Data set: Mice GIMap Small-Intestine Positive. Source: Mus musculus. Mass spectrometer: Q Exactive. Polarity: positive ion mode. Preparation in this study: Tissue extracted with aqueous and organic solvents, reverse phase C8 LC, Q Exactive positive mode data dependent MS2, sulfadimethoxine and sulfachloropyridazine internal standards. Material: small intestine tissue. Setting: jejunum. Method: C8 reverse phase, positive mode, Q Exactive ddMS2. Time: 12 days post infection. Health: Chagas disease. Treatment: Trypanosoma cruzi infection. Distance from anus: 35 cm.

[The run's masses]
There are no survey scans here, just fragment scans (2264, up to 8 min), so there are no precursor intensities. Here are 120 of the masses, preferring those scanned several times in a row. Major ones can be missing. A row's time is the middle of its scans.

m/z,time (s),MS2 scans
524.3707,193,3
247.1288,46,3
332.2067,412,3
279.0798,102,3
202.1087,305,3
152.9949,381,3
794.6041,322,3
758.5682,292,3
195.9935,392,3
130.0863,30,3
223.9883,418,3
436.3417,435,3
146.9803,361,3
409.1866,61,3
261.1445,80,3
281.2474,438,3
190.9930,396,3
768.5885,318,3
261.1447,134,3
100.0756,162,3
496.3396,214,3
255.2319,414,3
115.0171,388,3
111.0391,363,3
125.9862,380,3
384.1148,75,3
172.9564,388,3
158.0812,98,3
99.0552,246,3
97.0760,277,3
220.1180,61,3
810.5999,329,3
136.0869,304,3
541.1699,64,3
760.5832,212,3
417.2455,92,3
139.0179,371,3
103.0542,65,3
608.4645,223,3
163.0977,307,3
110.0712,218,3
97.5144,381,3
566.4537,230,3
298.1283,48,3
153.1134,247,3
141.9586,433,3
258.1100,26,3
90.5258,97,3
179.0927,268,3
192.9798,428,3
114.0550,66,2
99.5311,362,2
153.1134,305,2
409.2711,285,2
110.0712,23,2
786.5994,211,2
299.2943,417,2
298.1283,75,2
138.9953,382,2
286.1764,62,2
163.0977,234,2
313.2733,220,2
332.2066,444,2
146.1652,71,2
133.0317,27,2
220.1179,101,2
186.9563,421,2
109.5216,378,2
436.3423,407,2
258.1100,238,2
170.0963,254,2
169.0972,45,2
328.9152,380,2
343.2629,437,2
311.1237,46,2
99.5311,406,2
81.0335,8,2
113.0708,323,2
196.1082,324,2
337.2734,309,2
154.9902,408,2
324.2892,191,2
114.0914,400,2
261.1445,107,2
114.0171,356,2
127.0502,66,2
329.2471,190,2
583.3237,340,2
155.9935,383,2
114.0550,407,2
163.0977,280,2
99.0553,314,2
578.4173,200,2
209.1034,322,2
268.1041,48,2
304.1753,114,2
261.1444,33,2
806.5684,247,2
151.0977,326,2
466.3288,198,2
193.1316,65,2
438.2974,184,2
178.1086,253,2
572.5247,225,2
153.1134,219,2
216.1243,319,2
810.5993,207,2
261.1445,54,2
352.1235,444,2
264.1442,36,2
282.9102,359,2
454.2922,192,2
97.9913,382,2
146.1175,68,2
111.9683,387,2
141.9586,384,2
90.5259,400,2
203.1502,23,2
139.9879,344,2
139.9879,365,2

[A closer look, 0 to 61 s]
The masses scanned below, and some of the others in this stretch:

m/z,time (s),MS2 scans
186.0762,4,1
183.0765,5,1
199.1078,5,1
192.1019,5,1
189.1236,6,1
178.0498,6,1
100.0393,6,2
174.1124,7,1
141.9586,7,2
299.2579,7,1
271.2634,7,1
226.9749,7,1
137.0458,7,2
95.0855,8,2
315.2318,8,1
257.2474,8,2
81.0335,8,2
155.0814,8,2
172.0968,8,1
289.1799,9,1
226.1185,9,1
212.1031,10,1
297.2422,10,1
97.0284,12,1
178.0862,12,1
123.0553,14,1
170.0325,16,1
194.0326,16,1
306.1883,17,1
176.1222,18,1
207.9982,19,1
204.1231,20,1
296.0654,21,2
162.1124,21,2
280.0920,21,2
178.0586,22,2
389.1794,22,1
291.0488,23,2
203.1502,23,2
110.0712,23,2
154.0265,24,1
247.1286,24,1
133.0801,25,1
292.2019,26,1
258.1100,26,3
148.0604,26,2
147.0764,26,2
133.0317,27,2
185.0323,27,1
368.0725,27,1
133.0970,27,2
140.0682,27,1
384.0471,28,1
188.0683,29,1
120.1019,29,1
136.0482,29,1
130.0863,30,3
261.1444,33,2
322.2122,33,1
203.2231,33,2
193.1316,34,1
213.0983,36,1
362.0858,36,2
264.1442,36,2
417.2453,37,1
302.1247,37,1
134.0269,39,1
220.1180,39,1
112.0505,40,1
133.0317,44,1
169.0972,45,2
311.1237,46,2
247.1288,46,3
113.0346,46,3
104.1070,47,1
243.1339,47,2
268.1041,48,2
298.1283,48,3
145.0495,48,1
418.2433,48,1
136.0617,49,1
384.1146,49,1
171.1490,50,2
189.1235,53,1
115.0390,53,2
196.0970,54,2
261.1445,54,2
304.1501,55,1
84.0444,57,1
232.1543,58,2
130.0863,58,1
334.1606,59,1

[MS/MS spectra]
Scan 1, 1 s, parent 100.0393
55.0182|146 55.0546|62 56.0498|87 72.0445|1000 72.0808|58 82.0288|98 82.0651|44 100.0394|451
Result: [M+H]+ of C4H5NO2; best candidate, uncertain: Succinimide, O=C1CCC(=O)N1.
Candidates for C4H5NO2 [M+H]+, with the chance of each:
  Succinimide, O=C1CCC(=O)N1 0.56
  5-iminooxolan-2-one, N=C1CCC(=O)O1 0.12
  other 0.32
Peak assignments:
  55.0182 C3H3O+ (CH3NO lost)
  56.0498 C3H6N+ (CO2 lost)
  72.0445 C3H6NO+ (CO lost)
  82.0288 C4H4NO+ (H2O lost)
  100.0394 C4H6NO2+ precursor

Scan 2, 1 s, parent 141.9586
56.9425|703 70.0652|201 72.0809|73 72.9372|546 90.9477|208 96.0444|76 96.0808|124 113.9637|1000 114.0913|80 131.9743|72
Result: Likely inorganic or metal-containing ion.

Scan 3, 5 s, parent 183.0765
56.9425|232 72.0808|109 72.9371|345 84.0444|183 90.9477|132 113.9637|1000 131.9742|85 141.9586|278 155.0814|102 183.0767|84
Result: Neutral losses: CO to 155.0814. By mass alone: 155.0814 C7H11N2O2+, 84.0444 C4H6NO+, 72.0808 C4H10N+. Commonly read as 84.0444 (glutamate or glutamine fragment), though other structures fit.

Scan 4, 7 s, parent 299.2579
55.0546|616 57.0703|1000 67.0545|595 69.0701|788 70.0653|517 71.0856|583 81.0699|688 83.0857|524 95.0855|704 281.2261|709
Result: By mass alone: 95.0855 C7H11+, 83.0857 C6H11+, 81.0699 C6H9+, 71.0856 C5H11+, 70.0653 C4H8N+, 69.0701 C5H9+, 67.0545 C5H7+, 57.0703 C4H9+, 55.0546 C4H7+. Commonly read as 70.0653 (proline immonium), though other structures fit.

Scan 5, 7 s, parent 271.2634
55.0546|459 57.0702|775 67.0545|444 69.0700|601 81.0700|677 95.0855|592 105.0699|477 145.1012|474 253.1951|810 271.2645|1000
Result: By mass alone: 69.0700 C5H9+, 67.0545 C5H7+, 57.0702 C4H9+, 55.0546 C4H7+.

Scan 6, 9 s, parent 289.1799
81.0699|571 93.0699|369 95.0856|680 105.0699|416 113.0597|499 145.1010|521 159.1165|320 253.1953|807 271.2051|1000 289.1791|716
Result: Ion formula C18H25O3+; adduct and structure open.
Candidates, with the chance of each:
  CC12CCC3C(CCC4=CC(=O)OCC43C)C1CCC2=O as [M+H]+ 0.06
  CC12CCC3C(CCC4CC(=O)OC(=O)C43C)C1CCC2O as [M+H-H2O]+ 0.05
  CC12CCC3C(CCC4(O)OC(=O)CCC34C)C1CCC2=O as [M+H-H2O]+ 0.04
  other 0.85
Peak assignments:
  81.0699 C6H9+
  93.0699 C7H9+ (C11H16O3 lost)
  95.0856 C7H11+ (C11H14O3 lost)
  105.0699 C8H9+ (C10H16O3 lost)
  113.0597 C6H9O2+ (C12H16O lost)
  145.1010 C11H13+ (C7H12O3 lost)
  159.1165 C12H15+ (C6H10O3 lost)
  289.1791 C18H25O3+ precursor

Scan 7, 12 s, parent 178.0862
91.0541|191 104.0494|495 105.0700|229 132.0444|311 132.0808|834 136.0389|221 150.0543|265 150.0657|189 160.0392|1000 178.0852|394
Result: Ion formula C10H12NO2+; adduct and structure open.
Peak assignments:
  91.0541 C7H7+ (C3H5NO2 lost)
  104.0494 C7H6N+ (C3H6O2 lost)
  105.0700 C8H9+ (C2H3NO2 lost)
  132.0444 C8H6NO+ (C2H6O lost)
  132.0808 C9H10N+ (CH2O2 lost)
  136.0389 C7H6NO2+ (C3H6 lost)
  150.0543 C8H8NO2+ (C2H4 lost)
  178.0852 C10H12NO2+ precursor

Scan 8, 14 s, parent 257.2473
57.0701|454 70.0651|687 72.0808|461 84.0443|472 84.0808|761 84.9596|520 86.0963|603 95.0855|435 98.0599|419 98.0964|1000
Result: By mass alone: 57.0701 C4H9+.

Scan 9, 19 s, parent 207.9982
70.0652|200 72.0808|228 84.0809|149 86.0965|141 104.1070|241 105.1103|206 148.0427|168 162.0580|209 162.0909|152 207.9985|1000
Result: No annotation.

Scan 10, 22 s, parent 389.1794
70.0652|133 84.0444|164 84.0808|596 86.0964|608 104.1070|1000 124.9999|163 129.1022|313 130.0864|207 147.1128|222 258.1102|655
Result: By mass alone: 147.1128 C6H15N2O2+, 130.0864 C6H12NO2+, 129.1022 C6H13N2O+, 104.1070 C5H14NO+, 86.0964 C5H12N+, 84.0808 C5H10N+, 84.0444 C4H6NO+, 70.0652 C4H8N+. Commonly read as 104.1070 (choline), 84.0808 (lysine or pipecolate immonium), 84.0444 (glutamate or glutamine fragment), though other structures fit.

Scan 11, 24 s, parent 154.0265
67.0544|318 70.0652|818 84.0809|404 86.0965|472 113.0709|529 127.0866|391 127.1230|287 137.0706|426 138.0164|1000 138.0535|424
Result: Ion formula probably C5H9KNO2+. This ion alone may not settle the call. Much of the strong signal is not assigned to this ion.

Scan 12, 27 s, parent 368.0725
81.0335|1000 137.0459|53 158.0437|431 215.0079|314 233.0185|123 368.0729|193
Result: [M+Na]+ of C11H16N5O6P; best candidate, uncertain: COP(=O)(O)OCC1OC(n2cnc3c(N)ncnc32)CC1O. Class: Purine nucleotides.
Candidates for C11H16N5O6P [M+Na]+, with the chance of each:
  COP(=O)(O)OCC1OC(n2cnc3c(N)ncnc32)CC1O 0.62
  other 0.38
Peak assignments:
  81.0335 C5H5O+
  137.0459 C5H5N4O+
  158.0437 C5H5N5Na+
  368.0729 C11H16N5NaO6P+ precursor

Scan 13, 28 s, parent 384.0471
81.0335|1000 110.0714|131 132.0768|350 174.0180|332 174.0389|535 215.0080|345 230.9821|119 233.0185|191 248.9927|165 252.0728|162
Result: Elutes with scan 12, and together they fit one molecule, C11H16N5O6P, as [M+Na]+ there and [M+K]+ here. Without that clue: Candidate ion formulas, none certain: C11H16KN5O6P+ 0.18. By mass alone: 110.0714 C5H8N3+, 81.0335 C5H5O+.

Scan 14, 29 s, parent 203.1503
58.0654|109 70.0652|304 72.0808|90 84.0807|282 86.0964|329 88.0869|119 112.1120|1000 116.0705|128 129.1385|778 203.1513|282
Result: [M+H]+ of C8H18N4O2; best candidate, uncertain: Symmetric dimethylarginine, CN=C(NC)NCCCC(N)C(=O)O. Class: Carboxylic acids and derivatives.
Candidates for C8H18N4O2 [M+H]+, with the chance of each:
  Symmetric dimethylarginine, CN=C(NC)NCCCC(N)C(=O)O 0.50
  C[N+](C)=C(N)NCCCC(N)C(=O)[O-] 0.04
  other 0.46
Peak assignments:
  58.0654 C3H8N+ (C5H11N3O2 lost)
  70.0652 C4H8N+ (C4H11N3O2 lost)
  72.0808 C4H10N+ (C4H9N3O2 lost)
  84.0807 C5H10N+ (C3H9N3O2 lost)
  86.0964 C5H12N+ (C3H7N3O2 lost)
  88.0869 C3H10N3+ (C5H9NO2 lost)
  112.1120 C7H14N+ (CH5N3O2 lost)
  116.0705 C5H10NO2+ (C3H9N3 lost)
  129.1385 C7H17N2+ (CH2N2O2 lost)
  203.1513 C8H19N4O2+ precursor

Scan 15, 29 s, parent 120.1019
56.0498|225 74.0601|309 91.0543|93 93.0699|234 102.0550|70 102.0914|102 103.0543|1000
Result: Ion formula C5H14NO2+; adduct and structure open. This scan alone may not settle the call.

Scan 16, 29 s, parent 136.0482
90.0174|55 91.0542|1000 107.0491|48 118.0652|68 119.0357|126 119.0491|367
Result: Not annotated.

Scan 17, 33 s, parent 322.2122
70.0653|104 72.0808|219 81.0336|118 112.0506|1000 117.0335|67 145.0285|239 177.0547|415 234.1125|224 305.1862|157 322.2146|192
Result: Ion formula probably C17H28N3O3+. This scan alone may not settle the call.
Candidates for C17H27N3O3 [M+H]+, with the chance of each:
  COc1cc(C=CC(=O)NCCCCNCCCN)ccc1O 0.13
  COc1cc(C=CC(=O)NCCCNCCCCN)ccc1O (in silico) 0.03
  other 0.84
Peak assignments:
  70.0653 C4H8N+
  72.0808 C4H10N+
  81.0336 C5H5O+
  112.0506 C4H6N3O+
  117.0335 C8H5O+
  145.0285 C9H5O2+
  177.0547 C10H9O3+ (C7H19N3 lost)
  234.1125 C13H16NO3+ (C4H12N2 lost)
  305.1862 C17H25N2O3+ (NH3 lost)
  322.2146 C17H28N3O3+ precursor

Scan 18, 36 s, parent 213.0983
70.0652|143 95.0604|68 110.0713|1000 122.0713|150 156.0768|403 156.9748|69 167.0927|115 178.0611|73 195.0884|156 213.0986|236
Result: Tentatively Gly-his, NCC(=O)NC(Cc1cnc[nH]1)C(=O)O or a related isomer (C8H12N4O3, [M+H]+). Class: Carboxylic acids and derivatives.
Peak assignments:
  70.0652 C4H8N+ (C4H5N3O3 lost)
  95.0604 C5H7N2+ (C3H6N2O3 lost)
  110.0713 C5H8N3+ (C3H5NO3 lost)
  122.0713 C6H8N3+ (C2H5NO3 lost)
  156.0768 C6H10N3O2+ (C2H3NO lost)
  167.0927 C7H11N4O+ (CH2O2 lost)
  178.0611 C8H8N3O2+ (H2O + NH3 lost)
  195.0884 C8H11N4O2+ (H2O lost)
  213.0986 C8H13N4O3+ precursor

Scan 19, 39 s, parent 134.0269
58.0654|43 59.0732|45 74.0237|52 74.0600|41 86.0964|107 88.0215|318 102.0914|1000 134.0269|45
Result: Ion formula C4H8NO2S+; adduct and structure open. Much of the strong signal is not assigned to this ion.

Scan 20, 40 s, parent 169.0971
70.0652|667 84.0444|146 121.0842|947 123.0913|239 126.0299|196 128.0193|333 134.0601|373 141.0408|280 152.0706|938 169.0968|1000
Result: Ion formula C8H13N2O2+; adduct and structure open.
Candidates for C8H12N2O2 [M+H]+, with the chance of each:
  Cyclo(-Ala-Pro), CC1N=C(O)C2CCCN2C1=O 0.30
  N-prop-2-enoylpyrrolidine-2-carboxamide, C=CC(=O)NC(=O)C1CCCN1 0.18
  other 0.52
Peak assignments:
  70.0652 C4H8N+ (C4H5NO2 lost)
  84.0444 C4H6NO+ (C4H7NO lost)
  134.0601 C8H8NO+ (H2O + NH3 lost)
  152.0706 C8H10NO2+ (NH3 lost)
  169.0968 C8H13N2O2+ precursor

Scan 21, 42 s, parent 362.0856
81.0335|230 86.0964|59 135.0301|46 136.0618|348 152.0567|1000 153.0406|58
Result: C11H17N5O7P+; most likely C11H16N5O7P as [M+H]+. No structure assigned.
Candidates for C11H16N5O7P [M+H]+, with the chance of each:
  COP(=O)(O)OCC1OC(n2cnc3c(=O)[nH]c(N)nc32)CC1O 0.17
  COC1CC(n2cnc3c(=O)[nH]c(N)nc32)OC1COP(=O)(O)O 0.06
  other 0.77
Peak assignments:
  81.0335 C5H5O+
  86.0964 C5H12N+
  135.0301 C5H3N4O+
  136.0618 C5H6N5+
  152.0567 C5H6N5O+
  153.0406 C5H5N4O2+

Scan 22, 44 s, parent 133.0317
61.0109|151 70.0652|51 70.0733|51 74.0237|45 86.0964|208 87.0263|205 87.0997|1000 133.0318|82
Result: Neutral losses: CH2O2 to 87.0263.

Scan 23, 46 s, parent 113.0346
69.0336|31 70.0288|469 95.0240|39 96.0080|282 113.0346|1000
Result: [M+H]+ of C4H4N2O2, probably Uracil, O=c1cc[nH]c(=O)[nH]1. Class: Diazines.
Candidates for C4H4N2O2 [M+H]+, with the chance of each:
  Uracil, O=c1cc[nH]c(=O)[nH]1 0.80
  other 0.20
Peak assignments:
  70.0288 C3H4NO+ (HNCO lost)
  95.0240 C4H3N2O+ (H2O lost)
  96.0080 C4H2NO2+ (NH3 lost)
  113.0346 C4H5N2O2+ precursor

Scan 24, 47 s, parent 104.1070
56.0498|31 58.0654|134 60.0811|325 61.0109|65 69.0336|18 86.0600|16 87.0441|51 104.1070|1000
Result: Tentatively Choline, C[N+](C)(C)CCO or a related isomer (C5H14NO, [M]+). Class: Organonitrogen compounds.
Candidates for C5H14NO [M]+, with the chance of each:
  Choline, C[N+](C)(C)CCO 0.47
  other 0.53
Peak assignments:
  56.0498 C3H6N+
  58.0654 C3H8N+ (C2H6O lost)
  60.0811 C3H10N+ (C2H4O lost)
  104.1070 C5H14NO+ precursor

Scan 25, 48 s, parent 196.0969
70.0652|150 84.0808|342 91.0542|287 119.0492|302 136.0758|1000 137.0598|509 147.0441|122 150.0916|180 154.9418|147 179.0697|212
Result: [M+H]+ of C10H13NO3, probably Tyrosine methyl ester, COC(=O)C(N)Cc1ccc(O)cc1.
Candidates for C10H13NO3 [M+H]+, with the chance of each:
  Tyrosine methyl ester, COC(=O)C(N)Cc1ccc(O)cc1 0.74
  N-Acetyldopamine, CC(=O)NCCc1ccc(O)c(O)c1 0.04
  other 0.22
Peak assignments:
  70.0652 C4H8N+ (C6H6O3 lost)
  84.0808 C5H10N+ (C5H4O3 lost)
  91.0542 C7H7+ benzyl/tropylium
  119.0492 C8H7O+ (C2H7NO2 lost)
  136.0758 C8H10NO+ tyrosine immonium
  137.0598 C8H9O2+ (C2H5NO lost)
  147.0441 C9H7O2+
  150.0916 C9H12NO+ (CH2O2 lost)
  179.0697 C10H11O3+ (NH3 lost)

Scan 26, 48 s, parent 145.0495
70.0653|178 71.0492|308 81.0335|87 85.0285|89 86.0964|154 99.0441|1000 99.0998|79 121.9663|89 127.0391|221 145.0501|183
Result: Neutral losses: H2O to 127.0391, CH2O2 to 99.0441, C2H2O3 to 71.0492. By mass alone: 127.0391 C6H7O3+, 99.0441 C5H7O2+, 85.0285 C4H5O2+, 81.0335 C5H5O+, 71.0492 C4H7O+.

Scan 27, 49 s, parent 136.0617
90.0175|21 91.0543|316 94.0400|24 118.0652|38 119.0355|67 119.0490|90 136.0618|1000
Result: Ion formula C5H6N5+; adduct and structure open.

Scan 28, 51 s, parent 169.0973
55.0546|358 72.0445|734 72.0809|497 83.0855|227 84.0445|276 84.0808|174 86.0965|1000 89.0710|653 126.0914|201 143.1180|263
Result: C8H13N2O2+; most likely C8H12N2O2 as [M+H]+. No structure assigned.
Candidates for C8H12N2O2 [M+H]+, with the chance of each:
  Hexamethylene diisocyanate, O=C=NCCCCCCN=C=O 0.42
  other 0.58
Peak assignments:
  55.0546 C4H7+ (C4H6N2O2 lost)
  72.0445 C3H6NO+ (C5H7NO lost)
  72.0809 C4H10N+ (C4H3NO2 lost)
  83.0855 C6H11+ (C2H2N2O2 lost)
  84.0445 C4H6NO+ (C4H7NO lost)
  84.0808 C5H10N+ (C3H3NO2 lost)
  86.0965 C5H12N+ (C3HNO2 lost)
  89.0710 C3H9N2O+ (C5H4O lost)
  126.0914 C7H12NO+ (HNCO lost)

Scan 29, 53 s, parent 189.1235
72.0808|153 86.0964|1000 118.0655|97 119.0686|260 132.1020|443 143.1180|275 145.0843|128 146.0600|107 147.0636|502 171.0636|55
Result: Tentatively Gly-Ile, CCC(C)C(NC(=O)CN)C(=O)O or a related isomer (C8H16N2O3, [M+H]+). Class: Carboxylic acids and derivatives.
Peak assignments:
  72.0808 C4H10N+ (C4H7NO3 lost)
  86.0964 C5H12N+ (C3H5NO3 lost)
  118.0655 C8H8N+
  132.1020 C6H14NO2+ (C2H3NO lost)
  143.1180 C7H15N2O+ (CH2O2 lost)

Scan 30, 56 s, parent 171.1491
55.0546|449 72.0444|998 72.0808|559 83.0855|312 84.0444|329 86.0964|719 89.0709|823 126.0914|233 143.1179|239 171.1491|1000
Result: C9H19N2O+; most likely C9H18N2O as [M+H]+. No structure assigned.
Candidates for C9H18N2O [M+H]+, with the chance of each:
  3-Cyclohexyl-1,1-dimethylurea, CN(C)C(=O)NC1CCCCC1 0.15
  [(E)-hex-2-enyl] N,N-dimethylcarbamimidate, CCCC=CCOC(=N)N(C)C 0.04
  other 0.81
Peak assignments:
  55.0546 C4H7+ (C5H12N2O lost)
  72.0444 C3H6NO+ (C6H13N lost)
  72.0808 C4H10N+ (C5H9NO lost)
  83.0855 C6H11+ (C3H8N2O lost)
  84.0444 C4H6NO+ (C5H13N lost)
  86.0964 C5H12N+ (C4H7NO lost)
  89.0709 C3H9N2O+ (C6H10 lost)
  126.0914 C7H12NO+ (C2H7N lost)
  143.1179 C7H15N2O+ (C2H4 lost)
  171.1491 C9H19N2O+ precursor

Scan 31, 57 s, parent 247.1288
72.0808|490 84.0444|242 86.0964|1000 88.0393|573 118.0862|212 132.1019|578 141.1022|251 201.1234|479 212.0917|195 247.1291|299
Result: C10H19N2O5+; most likely C10H18N2O5 as [M+H]+. No structure assigned. Class: Carboxylic acids and derivatives.
Peak assignments:
  72.0808 C4H10N+ (C6H9NO5 lost)
  84.0444 C4H6NO+ (C6H13NO4 lost)
  86.0964 C5H12N+ (C5H7NO5 lost)
  88.0393 C3H6NO2+ (C7H13NO3 lost)
  118.0862 C5H12NO2+ (C5H7NO3 lost)
  132.1019 C6H14NO2+ (C4H5NO3 lost)
  141.1022 C7H13N2O+ (C3H6O4 lost)
  201.1234 C9H17N2O3+ (CH2O2 lost)
  212.0917 C10H14NO4+ (H2O + NH3 lost)
  247.1291 C10H19N2O5+ precursor

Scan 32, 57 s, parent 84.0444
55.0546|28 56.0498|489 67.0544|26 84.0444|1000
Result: C4H6NO+; most likely C4H5NO as [M+H]+. No structure assigned.
Peak assignments:
  56.0498 C3H6N+ (CO lost)
  84.0444 C4H6NO+ precursor

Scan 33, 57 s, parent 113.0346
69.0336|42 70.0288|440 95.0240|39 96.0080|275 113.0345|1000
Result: Tentatively Uracil, O=c1cc[nH]c(=O)[nH]1 or a related isomer (C4H4N2O2, [M+H]+). Class: Diazines.
Candidates for C4H4N2O2 [M+H]+, with the chance of each:
  Uracil, O=c1cc[nH]c(=O)[nH]1 0.39
  other 0.61
Peak assignments:
  70.0288 C3H4NO+ (HNCO lost)
  95.0240 C4H3N2O+ (H2O lost)
  96.0080 C4H2NO2+ (NH3 lost)
  113.0345 C4H5N2O2+ precursor

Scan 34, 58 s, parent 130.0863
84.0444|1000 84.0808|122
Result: [M+H]+ of C6H11NO2; best candidate, uncertain: Pipecolic acid, O=C(O)C1CCCCN1. Class: Carboxylic acids and derivatives.
Candidates for C6H11NO2 [M+H]+, with the chance of each:
  Pipecolic acid, O=C(O)C1CCCCN1 0.65
  other 0.35
Peak assignments:
  84.0444 C4H6NO+ (C2H6O lost)
  84.0808 C5H10N+ (CH2O2 lost)

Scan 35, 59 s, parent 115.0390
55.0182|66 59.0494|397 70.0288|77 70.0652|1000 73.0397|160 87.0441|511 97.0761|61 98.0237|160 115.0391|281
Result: Neutral losses: CO to 87.0441. By mass alone: 87.0441 C4H7O2+, 73.0397 C2H5N2O+, 70.0288 C3H4NO+, 59.0494 C3H7O+, 55.0182 C3H3O+.

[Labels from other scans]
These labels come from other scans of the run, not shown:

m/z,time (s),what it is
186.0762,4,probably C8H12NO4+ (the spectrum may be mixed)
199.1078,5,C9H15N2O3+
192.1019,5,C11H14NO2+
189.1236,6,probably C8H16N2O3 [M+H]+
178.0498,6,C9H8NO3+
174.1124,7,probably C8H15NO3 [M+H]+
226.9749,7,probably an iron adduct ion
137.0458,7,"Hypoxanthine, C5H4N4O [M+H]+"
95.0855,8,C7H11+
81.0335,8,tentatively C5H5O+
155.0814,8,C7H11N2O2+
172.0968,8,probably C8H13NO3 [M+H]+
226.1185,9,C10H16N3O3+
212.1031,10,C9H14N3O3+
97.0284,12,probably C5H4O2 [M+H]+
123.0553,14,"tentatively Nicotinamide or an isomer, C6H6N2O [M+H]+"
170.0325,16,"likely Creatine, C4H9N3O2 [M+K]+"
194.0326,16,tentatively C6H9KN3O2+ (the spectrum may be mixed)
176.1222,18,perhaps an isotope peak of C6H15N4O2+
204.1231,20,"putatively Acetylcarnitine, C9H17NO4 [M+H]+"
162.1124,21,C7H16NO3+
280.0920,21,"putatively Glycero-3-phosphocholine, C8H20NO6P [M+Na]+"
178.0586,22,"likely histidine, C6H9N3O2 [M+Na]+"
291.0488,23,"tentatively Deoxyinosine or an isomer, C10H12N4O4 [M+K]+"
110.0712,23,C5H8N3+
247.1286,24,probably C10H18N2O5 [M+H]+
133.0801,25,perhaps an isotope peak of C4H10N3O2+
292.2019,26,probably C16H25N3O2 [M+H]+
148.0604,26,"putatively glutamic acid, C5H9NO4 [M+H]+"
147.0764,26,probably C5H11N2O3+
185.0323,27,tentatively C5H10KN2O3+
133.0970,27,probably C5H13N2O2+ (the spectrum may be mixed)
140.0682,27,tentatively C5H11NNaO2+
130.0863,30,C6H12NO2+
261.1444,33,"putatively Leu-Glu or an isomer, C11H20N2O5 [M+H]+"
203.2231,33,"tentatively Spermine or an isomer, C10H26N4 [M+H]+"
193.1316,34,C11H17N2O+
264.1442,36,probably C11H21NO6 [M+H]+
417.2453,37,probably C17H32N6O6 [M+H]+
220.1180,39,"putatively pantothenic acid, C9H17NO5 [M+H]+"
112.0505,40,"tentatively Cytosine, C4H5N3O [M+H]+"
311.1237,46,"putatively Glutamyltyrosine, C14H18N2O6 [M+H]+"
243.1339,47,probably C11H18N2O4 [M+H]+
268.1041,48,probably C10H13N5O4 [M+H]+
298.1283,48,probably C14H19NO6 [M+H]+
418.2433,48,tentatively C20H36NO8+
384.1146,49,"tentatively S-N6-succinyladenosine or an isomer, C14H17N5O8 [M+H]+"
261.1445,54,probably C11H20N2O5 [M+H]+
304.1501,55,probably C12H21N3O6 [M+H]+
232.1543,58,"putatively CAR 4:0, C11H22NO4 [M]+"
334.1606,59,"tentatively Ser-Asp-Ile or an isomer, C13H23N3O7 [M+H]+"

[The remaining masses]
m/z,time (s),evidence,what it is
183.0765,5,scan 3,unassigned
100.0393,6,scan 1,"tentatively Succinimide, C4H5NO2 [M+H]+"
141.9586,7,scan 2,probably an inorganic or metal-containing ion
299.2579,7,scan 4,unassigned
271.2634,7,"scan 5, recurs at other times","unassigned (perhaps background, or a peak's tail)"
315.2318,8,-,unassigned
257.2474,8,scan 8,unassigned
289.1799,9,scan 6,C18H25O3+
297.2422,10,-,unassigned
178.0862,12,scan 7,C10H12NO2+
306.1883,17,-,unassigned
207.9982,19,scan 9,unassigned
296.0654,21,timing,probably [M+K]+ of the molecule that gives 280.0920 (putatively Glycero-3-phosphocholine)
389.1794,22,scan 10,unassigned
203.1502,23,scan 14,"tentatively Symmetric dimethylarginine, C8H18N4O2 [M+H]+"
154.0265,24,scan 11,tentatively C5H9KNO2+ (the spectrum may be mixed)
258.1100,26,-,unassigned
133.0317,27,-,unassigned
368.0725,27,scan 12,"tentatively COP(=O)(O)OCC1OC(n2cnc3c(N)ncnc32)CC1O, C11H16N5O6P [M+Na]+"
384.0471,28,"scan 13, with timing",probably [M+K]+ of the molecule that gives 368.0725 (tentatively COP(=O)(O)OCC1OC(n2cnc3c(N)ncnc32)CC1O)
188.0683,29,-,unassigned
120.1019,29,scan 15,probably C5H14NO2+
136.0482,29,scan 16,unassigned
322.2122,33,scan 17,tentatively C17H28N3O3+
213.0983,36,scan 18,"tentatively Gly-his or an isomer, C8H12N4O3 [M+H]+"
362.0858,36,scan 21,probably C11H16N5O7P [M+H]+
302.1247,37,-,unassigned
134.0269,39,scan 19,probably C4H8NO2S+ (the spectrum may be mixed)
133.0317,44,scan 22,unassigned
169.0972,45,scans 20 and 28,probably C8H12N2O2 [M+H]+
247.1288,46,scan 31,probably C10H18N2O5 [M+H]+
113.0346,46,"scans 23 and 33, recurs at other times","likely Uracil, C4H4N2O2 [M+H]+ (perhaps background, or a peak's tail)"
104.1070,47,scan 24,"tentatively Choline or an isomer, C5H14NO [M]+"
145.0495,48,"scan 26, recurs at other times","unassigned (perhaps background, or a peak's tail)"
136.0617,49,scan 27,probably C5H6N5+
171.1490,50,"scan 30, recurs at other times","probably C9H18N2O [M+H]+ (perhaps background, or a peak's tail)"
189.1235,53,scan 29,"tentatively Gly-Ile or an isomer, C8H16N2O3 [M+H]+"
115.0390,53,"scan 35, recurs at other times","unassigned (perhaps background, or a peak's tail)"
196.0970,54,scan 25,"likely Tyrosine methyl ester, C10H13NO3 [M+H]+"
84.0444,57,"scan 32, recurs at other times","probably C4H5NO [M+H]+ (perhaps background, or a peak's tail)"
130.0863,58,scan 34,"tentatively Pipecolic acid, C6H11NO2 [M+H]+"

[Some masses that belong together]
- At 21 s, 2 masses probably come from one molecule, putatively Glycero-3-phosphocholine (C8H20NO6P): 280.0920 [M+Na]+ and 296.0654 [M+K]+.
- At 27 s, 2 masses probably come from one molecule, tentatively COP(=O)(O)OCC1OC(n2cnc3c(N)ncnc32)CC1O (C11H16N5O6P): 368.0725 [M+Na]+ and 384.0471 [M+K]+.